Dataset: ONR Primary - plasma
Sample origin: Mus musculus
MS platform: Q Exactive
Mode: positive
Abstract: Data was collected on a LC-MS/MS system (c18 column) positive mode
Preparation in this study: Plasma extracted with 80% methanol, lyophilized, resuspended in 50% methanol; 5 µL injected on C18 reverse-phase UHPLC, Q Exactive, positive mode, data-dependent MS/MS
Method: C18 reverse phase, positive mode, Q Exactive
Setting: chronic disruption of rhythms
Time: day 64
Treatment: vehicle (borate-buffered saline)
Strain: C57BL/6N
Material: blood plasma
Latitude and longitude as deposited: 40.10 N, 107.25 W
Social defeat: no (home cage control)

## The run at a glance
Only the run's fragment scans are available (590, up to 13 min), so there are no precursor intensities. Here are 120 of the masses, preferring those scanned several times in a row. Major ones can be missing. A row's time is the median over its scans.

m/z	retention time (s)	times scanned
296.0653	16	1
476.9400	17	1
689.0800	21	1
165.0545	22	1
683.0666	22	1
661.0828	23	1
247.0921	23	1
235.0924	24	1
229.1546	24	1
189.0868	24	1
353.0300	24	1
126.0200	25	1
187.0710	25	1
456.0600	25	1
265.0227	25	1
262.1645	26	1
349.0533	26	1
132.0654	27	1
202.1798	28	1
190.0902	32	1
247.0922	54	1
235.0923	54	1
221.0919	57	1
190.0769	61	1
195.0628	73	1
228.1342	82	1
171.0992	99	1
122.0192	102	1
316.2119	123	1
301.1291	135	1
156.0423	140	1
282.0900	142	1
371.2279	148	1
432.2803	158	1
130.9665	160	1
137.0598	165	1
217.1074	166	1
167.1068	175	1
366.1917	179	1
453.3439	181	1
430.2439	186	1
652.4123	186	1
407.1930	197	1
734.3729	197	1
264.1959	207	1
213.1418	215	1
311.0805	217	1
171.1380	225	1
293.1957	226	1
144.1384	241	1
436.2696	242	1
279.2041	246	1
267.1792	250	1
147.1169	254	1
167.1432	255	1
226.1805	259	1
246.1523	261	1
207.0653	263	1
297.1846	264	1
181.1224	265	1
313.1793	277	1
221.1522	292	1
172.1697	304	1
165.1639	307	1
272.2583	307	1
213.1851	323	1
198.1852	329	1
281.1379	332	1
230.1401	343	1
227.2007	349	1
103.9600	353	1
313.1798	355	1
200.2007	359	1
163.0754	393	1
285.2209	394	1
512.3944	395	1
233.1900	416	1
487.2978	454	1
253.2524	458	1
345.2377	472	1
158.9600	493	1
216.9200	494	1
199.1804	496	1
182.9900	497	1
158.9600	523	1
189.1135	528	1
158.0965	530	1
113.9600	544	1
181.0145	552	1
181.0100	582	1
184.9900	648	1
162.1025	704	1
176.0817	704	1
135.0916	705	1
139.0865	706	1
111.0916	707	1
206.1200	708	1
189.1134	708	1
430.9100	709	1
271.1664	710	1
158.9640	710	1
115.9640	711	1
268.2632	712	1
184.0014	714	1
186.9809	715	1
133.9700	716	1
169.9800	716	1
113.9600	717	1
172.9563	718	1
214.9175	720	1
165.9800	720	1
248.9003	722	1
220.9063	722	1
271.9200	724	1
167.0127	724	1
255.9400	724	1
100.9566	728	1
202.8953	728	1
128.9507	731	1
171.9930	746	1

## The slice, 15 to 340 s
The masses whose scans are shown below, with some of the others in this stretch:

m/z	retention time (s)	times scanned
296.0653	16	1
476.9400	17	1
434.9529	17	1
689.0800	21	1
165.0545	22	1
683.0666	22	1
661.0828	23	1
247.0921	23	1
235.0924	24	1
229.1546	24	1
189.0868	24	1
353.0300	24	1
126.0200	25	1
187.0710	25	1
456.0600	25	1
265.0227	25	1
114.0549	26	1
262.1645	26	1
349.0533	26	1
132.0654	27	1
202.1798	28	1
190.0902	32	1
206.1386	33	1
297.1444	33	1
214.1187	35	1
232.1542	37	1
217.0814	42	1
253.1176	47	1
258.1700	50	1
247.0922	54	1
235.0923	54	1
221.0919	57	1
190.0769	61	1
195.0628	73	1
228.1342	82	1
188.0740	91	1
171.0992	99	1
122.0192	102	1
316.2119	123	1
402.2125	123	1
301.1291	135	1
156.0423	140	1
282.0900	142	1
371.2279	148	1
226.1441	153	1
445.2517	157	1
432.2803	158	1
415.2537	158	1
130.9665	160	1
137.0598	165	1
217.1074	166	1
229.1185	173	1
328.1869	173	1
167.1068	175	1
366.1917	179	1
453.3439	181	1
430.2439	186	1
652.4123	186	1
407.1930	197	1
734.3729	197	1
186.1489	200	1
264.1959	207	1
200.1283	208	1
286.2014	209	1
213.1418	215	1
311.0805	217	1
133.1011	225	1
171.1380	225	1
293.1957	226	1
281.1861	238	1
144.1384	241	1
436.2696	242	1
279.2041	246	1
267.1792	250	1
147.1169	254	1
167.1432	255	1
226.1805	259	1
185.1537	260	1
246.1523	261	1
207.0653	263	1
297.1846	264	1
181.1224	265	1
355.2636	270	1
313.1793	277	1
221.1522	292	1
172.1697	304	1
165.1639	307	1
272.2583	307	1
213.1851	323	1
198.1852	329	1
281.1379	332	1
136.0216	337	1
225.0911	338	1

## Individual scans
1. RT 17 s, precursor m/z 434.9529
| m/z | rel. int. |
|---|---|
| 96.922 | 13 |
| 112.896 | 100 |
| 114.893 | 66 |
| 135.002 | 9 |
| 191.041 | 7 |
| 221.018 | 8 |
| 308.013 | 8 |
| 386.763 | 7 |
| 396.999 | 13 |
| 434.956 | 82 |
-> Likely inorganic or metal-containing ion. Estimated probability 0.80.

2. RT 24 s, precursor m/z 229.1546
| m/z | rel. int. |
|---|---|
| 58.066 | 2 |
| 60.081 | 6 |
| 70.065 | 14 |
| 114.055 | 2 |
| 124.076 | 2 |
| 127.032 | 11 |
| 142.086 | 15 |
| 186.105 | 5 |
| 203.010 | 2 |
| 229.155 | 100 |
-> Composition C11H21N2O3+; not identified further. Estimated probability 0.99.
Annotated peaks: 58.066 C3H8N+; 60.081 C3H10N+; 70.065 C4H8N+; 114.055 C5H8NO2+; 124.076 C7H10NO+; 142.086 C7H12NO2+ (loss of C4H9NO); 229.155 C11H21N2O3+ (precursor)

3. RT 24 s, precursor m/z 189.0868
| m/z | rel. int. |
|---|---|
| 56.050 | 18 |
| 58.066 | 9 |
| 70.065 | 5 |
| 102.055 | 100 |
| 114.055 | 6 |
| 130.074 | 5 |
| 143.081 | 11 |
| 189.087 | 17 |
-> Composition C7H13N2O4+; not identified further. Estimated probability 1.00. Likely class: Carboxylic acids and derivatives. May be an in-source fragment.
Annotated peaks: 56.050 C3H6N+; 58.066 C3H8N+; 70.065 C4H8N+; 102.055 C4H8NO2+ (loss of C3H5NO2); 114.055 C5H8NO2+ (loss of C2H5NO2); 143.081 C6H11N2O2+ (loss of CH2O2); 189.087 C7H13N2O4+ (precursor)

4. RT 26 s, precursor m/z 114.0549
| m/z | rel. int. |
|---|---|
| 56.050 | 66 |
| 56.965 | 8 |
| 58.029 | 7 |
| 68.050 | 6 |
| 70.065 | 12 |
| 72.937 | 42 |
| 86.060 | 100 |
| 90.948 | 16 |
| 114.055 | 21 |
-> Composition C5H8NO2+; not identified further. Estimated probability 1.00.
Annotated peaks: 56.050 C3H6N+ (loss of C2H2O2); 58.029 C2H4NO+ (loss of C3H4O); 68.050 C4H6N+ (loss of CH2O2); 70.065 C4H8N+ (loss of CO2); 86.060 C4H8NO+ (loss of CO); 114.055 C5H8NO2+ (precursor)

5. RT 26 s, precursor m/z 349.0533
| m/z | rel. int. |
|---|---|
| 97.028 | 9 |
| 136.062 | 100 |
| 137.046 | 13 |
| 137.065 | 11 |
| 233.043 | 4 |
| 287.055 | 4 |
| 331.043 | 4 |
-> Tentative composition C10H14N4O8P+.

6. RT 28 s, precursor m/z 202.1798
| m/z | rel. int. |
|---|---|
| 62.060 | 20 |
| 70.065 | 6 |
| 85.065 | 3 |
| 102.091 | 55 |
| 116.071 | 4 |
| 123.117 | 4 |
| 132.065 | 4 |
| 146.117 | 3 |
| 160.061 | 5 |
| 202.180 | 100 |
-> Tentative: 4-Hydroxy-1-(2-hydroxyethyl)-2,2,6,6-tetramethylpiperidine (C11H23NO2, [M+H]+), CC1(C)CC(O)CC(C)(C)N1CCO, or a close isomer.
Annotated peaks: 62.060 C2H8NO+; 85.065 C5H9O+; 102.091 C5H12NO+; 123.117 C9H15+; 146.117 C7H16NO2+ (loss of C4H8); 202.180 C11H24NO2+ (precursor)

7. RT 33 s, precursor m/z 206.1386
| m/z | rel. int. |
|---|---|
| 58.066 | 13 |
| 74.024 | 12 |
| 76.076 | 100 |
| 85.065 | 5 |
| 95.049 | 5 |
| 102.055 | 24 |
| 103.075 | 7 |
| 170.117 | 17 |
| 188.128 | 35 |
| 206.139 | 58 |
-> C9H19NO4, seen as [M+H]+. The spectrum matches Dexpanthenol, CC(C)(CO)C(O)C(=O)NCCCO (MSI level 2).
Annotated peaks: 58.066 C3H8N+; 74.024 C2H4NO2+; 76.076 C3H10NO+; 85.065 C5H9O+; 95.049 C6H7O+; 102.055 C4H8NO2+ from *C(=O)NCCCO; 103.075 C5H11O2+ from *C(O)C(C)(C)CO; 170.117 C9H16NO2+ (loss of 2 H2O); 188.128 C9H18NO3+ (loss of H2O); 206.139 C9H20NO4+ (precursor)

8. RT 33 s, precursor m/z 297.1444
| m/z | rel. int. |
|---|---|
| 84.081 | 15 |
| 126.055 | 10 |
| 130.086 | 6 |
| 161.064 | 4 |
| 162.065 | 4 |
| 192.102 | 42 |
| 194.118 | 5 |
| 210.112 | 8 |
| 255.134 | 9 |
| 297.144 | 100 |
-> Likely formula C14H20N2O5 ([M+H]+, ion C14H21N2O5+). Estimated probability 0.94.
Candidates for C14H20N2O5 [M+H]+, with the chance of each: CC(=O)NC(CCCCn1cc(O)c(=O)cc1C)C(=O)O (in silico) (7%); CC(=O)NC(CCCCn1ccc(=O)c(O)c1C)C(=O)O (in silico) (5%); CC(=O)NC(CCCCNCC(=O)c1ccco1)C(=O)O (in silico) (4%); other (84%)
Annotated peaks: 84.081 C5H10N+; 126.055 C6H8NO2+; 130.086 C6H12NO2+; 192.102 C11H14NO2+; 194.118 C11H16NO2+; 210.112 C11H16NO3+ (loss of C3H5NO2); 255.134 C12H19N2O4+ (loss of C2H2O); 297.144 C14H21N2O5+ (precursor)

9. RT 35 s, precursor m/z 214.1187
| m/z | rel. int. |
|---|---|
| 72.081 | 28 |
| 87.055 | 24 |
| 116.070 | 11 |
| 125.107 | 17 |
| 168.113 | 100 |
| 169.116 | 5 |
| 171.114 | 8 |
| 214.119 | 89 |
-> Likely formula C9H15N3O3 ([M+H]+, ion C9H16N3O3+). Estimated probability 0.94.
Annotated peaks: 72.081 C4H10N+; 87.055 C3H7N2O+; 116.070 C5H10NO2+ (loss of C4H6N2O); 125.107 C7H13N2+ (loss of C2H3NO3); 168.113 C8H14N3O+ (loss of CH2O2); 171.114 C8H15N2O2+ (loss of HNCO); 214.119 C9H16N3O3+ (precursor)

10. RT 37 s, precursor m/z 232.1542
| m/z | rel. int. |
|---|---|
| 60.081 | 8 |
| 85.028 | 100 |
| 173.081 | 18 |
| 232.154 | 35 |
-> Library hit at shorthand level: CAR 4:0 | C11H21NO4 | [M+H]+. The spectrum gives chain length, not branching or attachment site.
Annotated peaks: 60.081 C3H10N+; 85.028 C4H5O2+; 173.081 C8H13O4+ (loss of C3H9N); 232.154 C11H22NO4+ (precursor)

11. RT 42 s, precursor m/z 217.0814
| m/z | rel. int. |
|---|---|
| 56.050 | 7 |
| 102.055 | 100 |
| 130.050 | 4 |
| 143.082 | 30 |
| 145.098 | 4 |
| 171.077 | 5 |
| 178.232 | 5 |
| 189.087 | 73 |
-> Likely formula C8H12N2O5 ([M+H]+, ion C8H13N2O5+). Estimated probability 0.87. Likely class: Carboxylic acids and derivatives.
Candidates, with the chance of each: 2-[4-(carboxymethyl)-3-oxopiperazin-1-yl]acetic acid, O=C(O)CN1CCN(CC(=O)O)C(=O)C1 as [M+H]+ (19%); Ethylenediaminetriacetic acid, O=C(O)CNCCN(CC(=O)O)CC(=O)O as [M+H-H2O]+ (13%); CC(C(=O)O)N1CC(C(=O)O)NCC1=O as [M+H]+ (in silico) (3%); other (65%)
Annotated peaks: 56.050 C3H6N+; 102.055 C4H8NO2+; 130.050 C5H8NO3+ (loss of C3H5NO2); 143.082 C6H11N2O2+ (loss of C2H2O3); 145.098 C6H13N2O2+ (loss of C2O3); 171.077 C7H11N2O3+ (loss of CH2O2); 189.087 C7H13N2O4+ (loss of CO)

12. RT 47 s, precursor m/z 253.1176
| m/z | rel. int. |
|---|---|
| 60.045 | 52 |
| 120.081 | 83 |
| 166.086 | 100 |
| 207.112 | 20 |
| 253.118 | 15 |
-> C12H16N2O4, [M+H]+: Ser-phe or an isomer (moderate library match). NC(CO)C(=O)NC(Cc1ccccc1)C(=O)O.
Annotated peaks: 60.045 C2H6NO+; 120.081 C8H10N+; 166.086 C9H12NO2+ (loss of C3H5NO2); 207.112 C11H15N2O2+ (loss of CH2O2); 253.118 C12H17N2O4+ (precursor)

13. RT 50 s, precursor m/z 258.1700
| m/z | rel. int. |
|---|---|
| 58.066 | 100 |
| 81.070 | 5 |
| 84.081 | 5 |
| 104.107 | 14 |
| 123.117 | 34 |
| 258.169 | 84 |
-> Likely formula C13H23NO4 ([M+H]+, ion C13H24NO4+). Estimated probability 0.99.
Candidates for C13H23NO4 [M+H]+, with the chance of each: 4-oxo-4-(2,2,6,6-tetramethylpiperidin-4-yl)oxybutanoic acid, CC1(C)CC(OC(=O)CCC(=O)O)CC(C)(C)N1 (39%); COC(=O)CC(=O)OC1CC(C)(C)NC(C)(C)C1 (7%); other (54%)
Annotated peaks: 58.066 C3H8N+; 81.070 C6H9+; 84.081 C5H10N+; 104.107 C5H14NO+; 123.117 C9H15+; 258.169 C13H24NO4+ (precursor)

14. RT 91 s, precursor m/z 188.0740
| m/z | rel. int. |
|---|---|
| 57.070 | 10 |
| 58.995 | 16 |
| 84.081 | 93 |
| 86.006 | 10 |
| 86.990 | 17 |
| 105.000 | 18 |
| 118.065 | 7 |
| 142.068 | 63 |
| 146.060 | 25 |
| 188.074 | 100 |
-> Likely formula C8H13NO2S ([M+H]+, ion C8H14NO2S+). Estimated probability 0.90.
Candidates for C8H13NO2S [M+H]+, with the chance of each: 2-butan-2-yl-4,5-dihydro-1,3-thiazole-4-carboxylic acid, CCC(C)C1=NC(C(=O)O)CS1 (34%); CCCCC1=NC(C(=O)O)CS1 (in silico) (11%); other (55%)
Annotated peaks: 57.070 C4H9+; 58.995 C2H3S+; 84.081 C5H10N+; 86.006 C3H4NS+; 86.990 C3H3OS+; 105.000 C3H5O2S+ (loss of C5H9N); 118.065 C8H8N+; 142.068 C7H12NS+ (loss of CH2O2); 188.074 C8H14NO2S+ (precursor)

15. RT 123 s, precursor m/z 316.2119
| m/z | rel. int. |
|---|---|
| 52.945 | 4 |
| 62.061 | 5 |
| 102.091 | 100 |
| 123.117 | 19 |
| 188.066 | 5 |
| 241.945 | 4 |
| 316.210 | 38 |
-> Likely formula C16H29NO5 ([M+H]+, ion C16H30NO5+). Estimated probability 0.94.
Candidates for C16H29NO5 [M+H]+, with the chance of each: COC(=O)CCC(=O)OCCN1C(C)(C)CC(O)CC1(C)C (10%); CC1(C)CC(OC(=O)CCCC(=O)O)CC(C)(C)N1CCO (in silico) (4%); COC(=O)CCC(=O)OC1CC(C)(C)N(CCO)C(C)(C)C1 (in silico) (4%); other (82%)
Annotated peaks: 62.061 C2H8NO+; 102.091 C5H12NO+; 123.117 C9H15+; 316.210 C16H30NO5+ (precursor)

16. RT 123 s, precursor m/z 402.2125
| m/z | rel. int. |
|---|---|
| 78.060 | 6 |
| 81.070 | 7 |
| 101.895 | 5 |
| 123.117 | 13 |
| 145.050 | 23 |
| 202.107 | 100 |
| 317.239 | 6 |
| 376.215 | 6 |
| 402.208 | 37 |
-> Likely formula C19H31NO8 ([M+H]+, ion C19H32NO8+). Estimated probability 0.96.
Candidates for C19H31NO8 [M+H]+, with the chance of each: CC1(C)CC(OC(=O)CCC(=O)O)CC(C)(C)N1CCOC(=O)CCC(=O)O (in silico) (22%); other (78%)
Annotated peaks: 81.070 C6H9+; 123.117 C9H15+; 145.050 C6H9O4+; 202.107 C9H16NO4+; 402.208 C19H32NO8+ (precursor)

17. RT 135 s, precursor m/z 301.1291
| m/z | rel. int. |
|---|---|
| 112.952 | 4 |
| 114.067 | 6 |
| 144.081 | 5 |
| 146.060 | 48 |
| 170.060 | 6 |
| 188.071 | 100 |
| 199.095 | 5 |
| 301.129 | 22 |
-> Ion C15H17N4O3+; neutral C15H16N4O3, RDBE 10; structure open.
Annotated peaks: 114.067 C4H8N3O+; 144.081 C10H10N+; 146.060 C9H8NO+; 170.060 C11H8NO+; 188.071 C11H10NO2+; 301.129 C15H17N4O3+ (precursor)

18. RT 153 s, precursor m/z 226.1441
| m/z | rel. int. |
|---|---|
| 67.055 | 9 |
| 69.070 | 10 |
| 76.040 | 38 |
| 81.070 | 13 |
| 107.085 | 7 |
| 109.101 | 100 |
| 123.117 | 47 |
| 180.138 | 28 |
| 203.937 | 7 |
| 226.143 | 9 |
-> Composition C12H20NO3+; not identified further. Estimated probability 1.00.
Annotated peaks: 67.055 C5H7+; 69.070 C5H9+; 76.040 C2H6NO2+; 81.070 C6H9+; 107.085 C8H11+; 109.101 C8H13+; 123.117 C9H15+; 180.138 C11H18NO+ (loss of CH2O2); 226.143 C12H20NO3+ (precursor)

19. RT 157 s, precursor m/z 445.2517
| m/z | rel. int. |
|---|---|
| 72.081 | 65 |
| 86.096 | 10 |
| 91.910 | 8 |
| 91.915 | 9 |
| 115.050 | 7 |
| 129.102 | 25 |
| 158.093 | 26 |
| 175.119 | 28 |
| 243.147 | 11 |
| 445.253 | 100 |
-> Likely formula C17H32N8O6 ([M+H]+, ion C17H33N8O6+). Estimated probability 0.91. Likely class: Polypeptides.
Annotated peaks: 72.081 C4H10N+; 86.096 C5H12N+; 115.050 C4H7N2O2+; 129.102 C6H13N2O+; 158.093 C6H12N3O2+; 175.119 C6H15N4O2+; 445.253 C17H33N8O6+ (precursor)

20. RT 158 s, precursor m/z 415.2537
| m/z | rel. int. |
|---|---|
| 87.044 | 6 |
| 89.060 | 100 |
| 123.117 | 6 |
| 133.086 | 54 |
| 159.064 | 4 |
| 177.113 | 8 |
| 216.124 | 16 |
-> C18H38O10, seen as [M+H]+; assigned to Nonaethylene glycol, OCCOCCOCCOCCOCCOCCOCCOCCOCCO. Estimated probability 0.90.
Candidates for C18H38O10 [M+H]+, with the chance of each: Nonaethylene glycol, OCCOCCOCCOCCOCCOCCOCCOCCOCCO (90%); other (10%)
Annotated peaks: 87.044 C4H7O2+; 89.060 C4H9O2+ from *CCOCCO; 123.117 C9H15+; 133.086 C6H13O3+ from *CCOCCOCCO; 159.064 C7H11O4+; 177.113 C8H17O4+ from *CCOCCOCCOCCO

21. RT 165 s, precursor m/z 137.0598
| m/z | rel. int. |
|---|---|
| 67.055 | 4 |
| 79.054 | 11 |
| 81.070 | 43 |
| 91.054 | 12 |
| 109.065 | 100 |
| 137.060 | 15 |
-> Composition C8H9O2+; not identified further. Estimated probability 1.00.
Annotated peaks: 67.055 C5H7+ (loss of C3H2O2); 79.054 C6H7+ (loss of C2H2O2); 81.070 C6H9+ (loss of C2O2); 91.054 C7H7+ (loss of CH2O2); 109.065 C7H9O+ (loss of CO); 137.060 C8H9O2+ (precursor)

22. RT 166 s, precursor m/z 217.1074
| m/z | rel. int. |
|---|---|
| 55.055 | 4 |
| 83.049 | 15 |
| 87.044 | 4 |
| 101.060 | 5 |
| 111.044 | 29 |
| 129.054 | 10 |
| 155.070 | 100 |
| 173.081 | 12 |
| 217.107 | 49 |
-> Likely formula C10H16O5 ([M+H]+, ion C10H17O5+). Estimated probability 0.88.
Annotated peaks: 55.055 C4H7+; 83.049 C5H7O+; 87.044 C4H7O2+; 101.060 C5H9O2+; 111.044 C6H7O2+; 129.054 C6H9O3+ (loss of C4H8O2); 155.070 C8H11O3+ (loss of C2H6O2); 173.081 C8H13O4+ (loss of C2H4O); 217.107 C10H17O5+ (precursor)

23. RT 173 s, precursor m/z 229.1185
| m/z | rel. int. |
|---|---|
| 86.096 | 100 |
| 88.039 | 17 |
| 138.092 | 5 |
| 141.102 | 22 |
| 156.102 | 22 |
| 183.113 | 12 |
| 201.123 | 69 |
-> Composition C10H17N2O4+; not identified further. Estimated probability 1.00.
Annotated peaks: 86.096 C5H12N+; 88.039 C3H6NO2+; 138.092 C8H12NO+ (loss of C2H5NO3); 141.102 C7H13N2O+ (loss of C3H4O3); 156.102 C8H14NO2+ (loss of C2H3NO2); 183.113 C9H15N2O2+ (loss of CH2O2); 201.123 C9H17N2O3+ (loss of CO)

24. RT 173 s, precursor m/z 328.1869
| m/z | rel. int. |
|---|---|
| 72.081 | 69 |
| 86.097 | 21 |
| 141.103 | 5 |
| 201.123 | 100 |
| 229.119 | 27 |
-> Composition C15H26N3O5+; not identified further. Estimated probability 0.93.
Annotated peaks: 72.081 C4H10N+; 86.097 C5H12N+; 141.103 C7H13N2O+; 201.123 C9H17N2O3+; 229.119 C10H17N2O4+ (loss of C5H9NO)

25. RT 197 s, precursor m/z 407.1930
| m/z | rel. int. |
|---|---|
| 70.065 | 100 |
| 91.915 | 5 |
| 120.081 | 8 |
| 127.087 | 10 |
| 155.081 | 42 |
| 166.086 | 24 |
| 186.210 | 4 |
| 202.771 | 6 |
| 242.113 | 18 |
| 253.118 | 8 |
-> Likely formula C19H26N4O6 ([M+H]+, ion C19H27N4O6+). Estimated probability 0.99.
Candidates for C19H26N4O6 [M+H]+, with the chance of each: O=C(CNC(=O)C1CCCN1)NC(CO)C(=O)NC(Cc1ccccc1)C(=O)O (in silico) (19%); other (81%)
Annotated peaks: 70.065 C4H8N+; 120.081 C8H10N+; 127.087 C6H11N2O+; 155.081 C7H11N2O2+; 166.086 C9H12NO2+; 242.113 C10H16N3O4+; 253.118 C12H17N2O4+

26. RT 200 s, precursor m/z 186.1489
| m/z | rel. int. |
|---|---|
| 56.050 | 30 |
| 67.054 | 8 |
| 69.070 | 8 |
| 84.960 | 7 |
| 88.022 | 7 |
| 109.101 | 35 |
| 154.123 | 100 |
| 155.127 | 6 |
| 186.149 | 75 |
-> Likely formula C10H19NO2 ([M+H]+, ion C10H20NO2+). Estimated probability 0.94.
Candidates for C10H19NO2 [M+H]+, with the chance of each: methyl 2-[1-(aminomethyl)cyclohexyl]acetate, COC(=O)CC1(CN)CCCCC1 (50%); other (50%)
Annotated peaks: 56.050 C3H6N+; 67.054 C5H7+; 69.070 C5H9+; 109.101 C8H13+ (loss of C2H7NO2); 154.123 C9H16NO+ (loss of CH4O); 186.149 C10H20NO2+ (precursor)

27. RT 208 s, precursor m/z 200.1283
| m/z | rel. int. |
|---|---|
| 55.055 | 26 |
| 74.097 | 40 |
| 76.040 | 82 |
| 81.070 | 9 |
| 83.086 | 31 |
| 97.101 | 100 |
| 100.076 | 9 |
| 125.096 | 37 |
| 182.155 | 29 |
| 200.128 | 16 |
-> Composition C10H18NO3+; not identified further. Estimated probability 1.00.
Annotated peaks: 55.055 C4H7+; 74.097 C4H12N+; 76.040 C2H6NO2+; 81.070 C6H9+; 83.086 C6H11+; 97.101 C7H13+; 100.076 C5H10NO+; 125.096 C8H13O+ (loss of C2H5NO2); 200.128 C10H18NO3+ (precursor)

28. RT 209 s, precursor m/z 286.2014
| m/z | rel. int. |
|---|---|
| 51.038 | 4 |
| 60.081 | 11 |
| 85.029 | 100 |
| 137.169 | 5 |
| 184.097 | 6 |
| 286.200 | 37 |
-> Composition C15H28NO4+; not identified further. Estimated probability 0.94. Likely class: Fatty Acyls.
Annotated peaks: 60.081 C3H10N+; 85.029 C4H5O2+; 184.097 C9H14NO3+; 286.200 C15H28NO4+ (precursor)

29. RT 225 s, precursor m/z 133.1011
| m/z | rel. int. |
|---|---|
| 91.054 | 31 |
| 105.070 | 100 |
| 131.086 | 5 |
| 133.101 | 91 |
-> Composition C10H13+; not identified further. Estimated probability 1.00.
Annotated peaks: 91.054 C7H7+ (loss of C3H6); 105.070 C8H9+ (loss of C2H4); 133.101 C10H13+ (precursor)

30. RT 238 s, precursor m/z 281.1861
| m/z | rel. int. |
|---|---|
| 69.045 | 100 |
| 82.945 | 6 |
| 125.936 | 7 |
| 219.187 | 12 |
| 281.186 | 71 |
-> Likely formula C15H24N2O3 ([M+H]+, ion C15H25N2O3+). Estimated probability 0.79.
Annotated peaks: 69.045 C3H5N2+; 281.186 C15H25N2O3+ (precursor)

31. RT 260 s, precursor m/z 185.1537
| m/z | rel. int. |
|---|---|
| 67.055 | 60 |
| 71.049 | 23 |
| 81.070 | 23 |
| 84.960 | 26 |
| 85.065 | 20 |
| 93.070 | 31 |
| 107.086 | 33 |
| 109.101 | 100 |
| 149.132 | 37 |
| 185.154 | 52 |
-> Composition C11H21O2+; not identified further. Estimated probability 1.00.
Candidates, with the chance of each: undecane-2,10-dione, CC(=O)CCCCCCCC(C)=O as [M+H]+ (11%); 4,6-dihydroxy-9-methyldecan-2-one, CC(=O)CC(O)CC(O)CCC(C)C as [M+H-H2O]+ (4%); other (85%)
Annotated peaks: 67.055 C5H7+; 71.049 C4H7O+; 81.070 C6H9+; 85.065 C5H9O+; 93.070 C7H9+; 107.086 C8H11+; 109.101 C8H13+ (loss of C3H8O2); 149.132 C11H17+ (loss of 2 H2O); 185.154 C11H21O2+ (precursor)

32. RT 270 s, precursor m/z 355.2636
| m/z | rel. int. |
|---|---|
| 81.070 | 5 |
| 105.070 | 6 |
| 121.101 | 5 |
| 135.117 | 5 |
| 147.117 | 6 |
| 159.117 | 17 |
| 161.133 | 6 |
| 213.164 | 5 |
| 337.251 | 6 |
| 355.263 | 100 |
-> Composition C24H35O2+; not identified further. Estimated probability 1.00.
Annotated peaks: 81.070 C6H9+; 105.070 C8H9+; 121.101 C9H13+; 135.117 C10H15+; 147.117 C11H15+; 159.117 C12H15+; 161.133 C12H17+; 213.164 C16H21+; 337.251 C24H33O+ (loss of H2O); 355.263 C24H35O2+ (precursor)

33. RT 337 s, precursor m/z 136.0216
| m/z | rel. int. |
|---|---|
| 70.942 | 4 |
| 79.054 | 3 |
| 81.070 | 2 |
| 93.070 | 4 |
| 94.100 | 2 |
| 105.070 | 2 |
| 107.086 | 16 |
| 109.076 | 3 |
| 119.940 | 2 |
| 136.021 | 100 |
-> No confident formula. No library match.

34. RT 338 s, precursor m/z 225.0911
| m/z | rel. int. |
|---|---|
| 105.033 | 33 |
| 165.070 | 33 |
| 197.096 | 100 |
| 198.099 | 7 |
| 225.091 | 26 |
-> [M+H-H2O]+ of C15H14O3; best candidate, uncertain: methyl 2-hydroxy-2,2-diphenylacetate, COC(=O)C(O)(c1ccccc1)c1ccccc1. Estimated probability 0.69.
Candidates for C15H14O3 [M+H-H2O]+, with the chance of each: methyl 2-hydroxy-2,2-diphenylacetate, COC(=O)C(O)(c1ccccc1)c1ccccc1 (69%); other (31%)
Annotated peaks: 105.033 C7H5O+; 165.070 C13H9+ (loss of C2H4O2); 197.096 C14H13O+ (loss of CO); 225.091 C15H13O2+ (precursor)

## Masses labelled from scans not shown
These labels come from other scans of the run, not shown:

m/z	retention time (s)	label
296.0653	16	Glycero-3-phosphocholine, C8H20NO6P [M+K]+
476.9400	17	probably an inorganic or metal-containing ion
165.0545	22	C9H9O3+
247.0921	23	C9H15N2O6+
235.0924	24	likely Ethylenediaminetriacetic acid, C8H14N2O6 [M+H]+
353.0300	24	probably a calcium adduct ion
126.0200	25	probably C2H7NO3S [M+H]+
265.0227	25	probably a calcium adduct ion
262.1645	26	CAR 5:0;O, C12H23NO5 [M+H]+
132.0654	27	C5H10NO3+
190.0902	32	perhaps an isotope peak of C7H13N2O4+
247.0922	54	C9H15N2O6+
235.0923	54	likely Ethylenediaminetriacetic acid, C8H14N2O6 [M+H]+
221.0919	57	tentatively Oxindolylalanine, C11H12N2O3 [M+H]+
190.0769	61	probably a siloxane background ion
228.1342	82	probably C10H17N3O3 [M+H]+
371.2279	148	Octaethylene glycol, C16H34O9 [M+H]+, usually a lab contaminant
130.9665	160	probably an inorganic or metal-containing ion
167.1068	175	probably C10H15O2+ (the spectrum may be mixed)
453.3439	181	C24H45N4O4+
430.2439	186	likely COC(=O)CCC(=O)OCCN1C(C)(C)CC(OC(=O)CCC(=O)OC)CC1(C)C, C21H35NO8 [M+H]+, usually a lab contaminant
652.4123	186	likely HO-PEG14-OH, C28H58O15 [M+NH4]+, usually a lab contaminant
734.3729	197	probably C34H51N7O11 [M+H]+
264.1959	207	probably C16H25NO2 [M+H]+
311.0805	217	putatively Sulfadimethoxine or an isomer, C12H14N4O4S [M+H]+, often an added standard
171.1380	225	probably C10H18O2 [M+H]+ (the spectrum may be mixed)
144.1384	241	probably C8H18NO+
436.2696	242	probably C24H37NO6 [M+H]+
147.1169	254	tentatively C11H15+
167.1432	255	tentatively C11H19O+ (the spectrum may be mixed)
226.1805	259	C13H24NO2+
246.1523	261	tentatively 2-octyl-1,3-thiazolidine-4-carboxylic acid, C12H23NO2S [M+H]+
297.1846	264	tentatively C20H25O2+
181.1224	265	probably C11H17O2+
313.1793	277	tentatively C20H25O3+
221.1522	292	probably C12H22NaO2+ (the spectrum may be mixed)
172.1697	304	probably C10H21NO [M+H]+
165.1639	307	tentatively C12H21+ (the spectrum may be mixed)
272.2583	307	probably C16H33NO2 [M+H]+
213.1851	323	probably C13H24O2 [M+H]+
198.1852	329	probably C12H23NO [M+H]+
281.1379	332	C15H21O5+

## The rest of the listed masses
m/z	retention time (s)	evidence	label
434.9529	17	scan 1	probably an inorganic or metal-containing ion
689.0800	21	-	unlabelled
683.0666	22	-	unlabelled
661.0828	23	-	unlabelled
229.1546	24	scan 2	C11H21N2O3+
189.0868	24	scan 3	C7H13N2O4+
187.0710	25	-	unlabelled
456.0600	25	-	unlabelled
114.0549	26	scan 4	C5H8NO2+
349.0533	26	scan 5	tentatively C10H14N4O8P+
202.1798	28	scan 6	tentatively 4-Hydroxy-1-(2-hydroxyethyl)-2,2,6,6-tetramethylpiperidine or an isomer, C11H23NO2 [M+H]+, usually a lab contaminant
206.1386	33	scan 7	putatively Dexpanthenol, C9H19NO4 [M+H]+
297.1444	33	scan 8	probably C14H20N2O5 [M+H]+
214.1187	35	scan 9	probably C9H15N3O3 [M+H]+
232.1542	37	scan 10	putatively CAR 4:0, C11H21NO4 [M+H]+
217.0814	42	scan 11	probably C8H12N2O5 [M+H]+
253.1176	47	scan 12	tentatively Ser-phe or an isomer, C12H16N2O4 [M+H]+
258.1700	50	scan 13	probably C13H23NO4 [M+H]+
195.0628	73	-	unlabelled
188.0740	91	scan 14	probably C8H13NO2S [M+H]+
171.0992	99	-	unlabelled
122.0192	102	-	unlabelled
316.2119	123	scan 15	probably C16H29NO5 [M+H]+
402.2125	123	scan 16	probably C19H31NO8 [M+H]+
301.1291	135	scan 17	C15H17N4O3+
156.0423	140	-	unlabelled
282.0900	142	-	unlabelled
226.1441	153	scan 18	C12H20NO3+
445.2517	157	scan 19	probably C17H32N8O6 [M+H]+
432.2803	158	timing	probably [M+NH4]+ of the molecule that gives 415.2537 (Nonaethylene glycol), usually a lab contaminant
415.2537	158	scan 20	Nonaethylene glycol, C18H38O10 [M+H]+, usually a lab contaminant
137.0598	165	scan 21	C8H9O2+
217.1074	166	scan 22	probably C10H16O5 [M+H]+
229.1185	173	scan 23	C10H17N2O4+
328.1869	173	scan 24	C15H26N3O5+
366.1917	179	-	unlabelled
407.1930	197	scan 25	probably C19H26N4O6 [M+H]+
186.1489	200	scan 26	probably C10H19NO2 [M+H]+
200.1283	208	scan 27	C10H18NO3+
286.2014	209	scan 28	C15H28NO4+
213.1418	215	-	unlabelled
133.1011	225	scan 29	C10H13+
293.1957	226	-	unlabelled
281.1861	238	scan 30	probably C15H24N2O3 [M+H]+
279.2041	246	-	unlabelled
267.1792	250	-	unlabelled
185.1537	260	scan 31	C11H21O2+
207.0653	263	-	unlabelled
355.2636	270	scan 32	C24H35O2+
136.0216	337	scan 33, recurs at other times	unlabelled (perhaps background, or a peak's tail)
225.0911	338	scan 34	tentatively methyl 2-hydroxy-2,2-diphenylacetate, C15H14O3 [M+H-H2O]+

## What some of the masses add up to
- At 158 s, 2 masses probably come from one molecule, Nonaethylene glycol (C18H38O10), usually a lab contaminant: 415.2537 [M+H]+ and 432.2803 [M+NH4]+.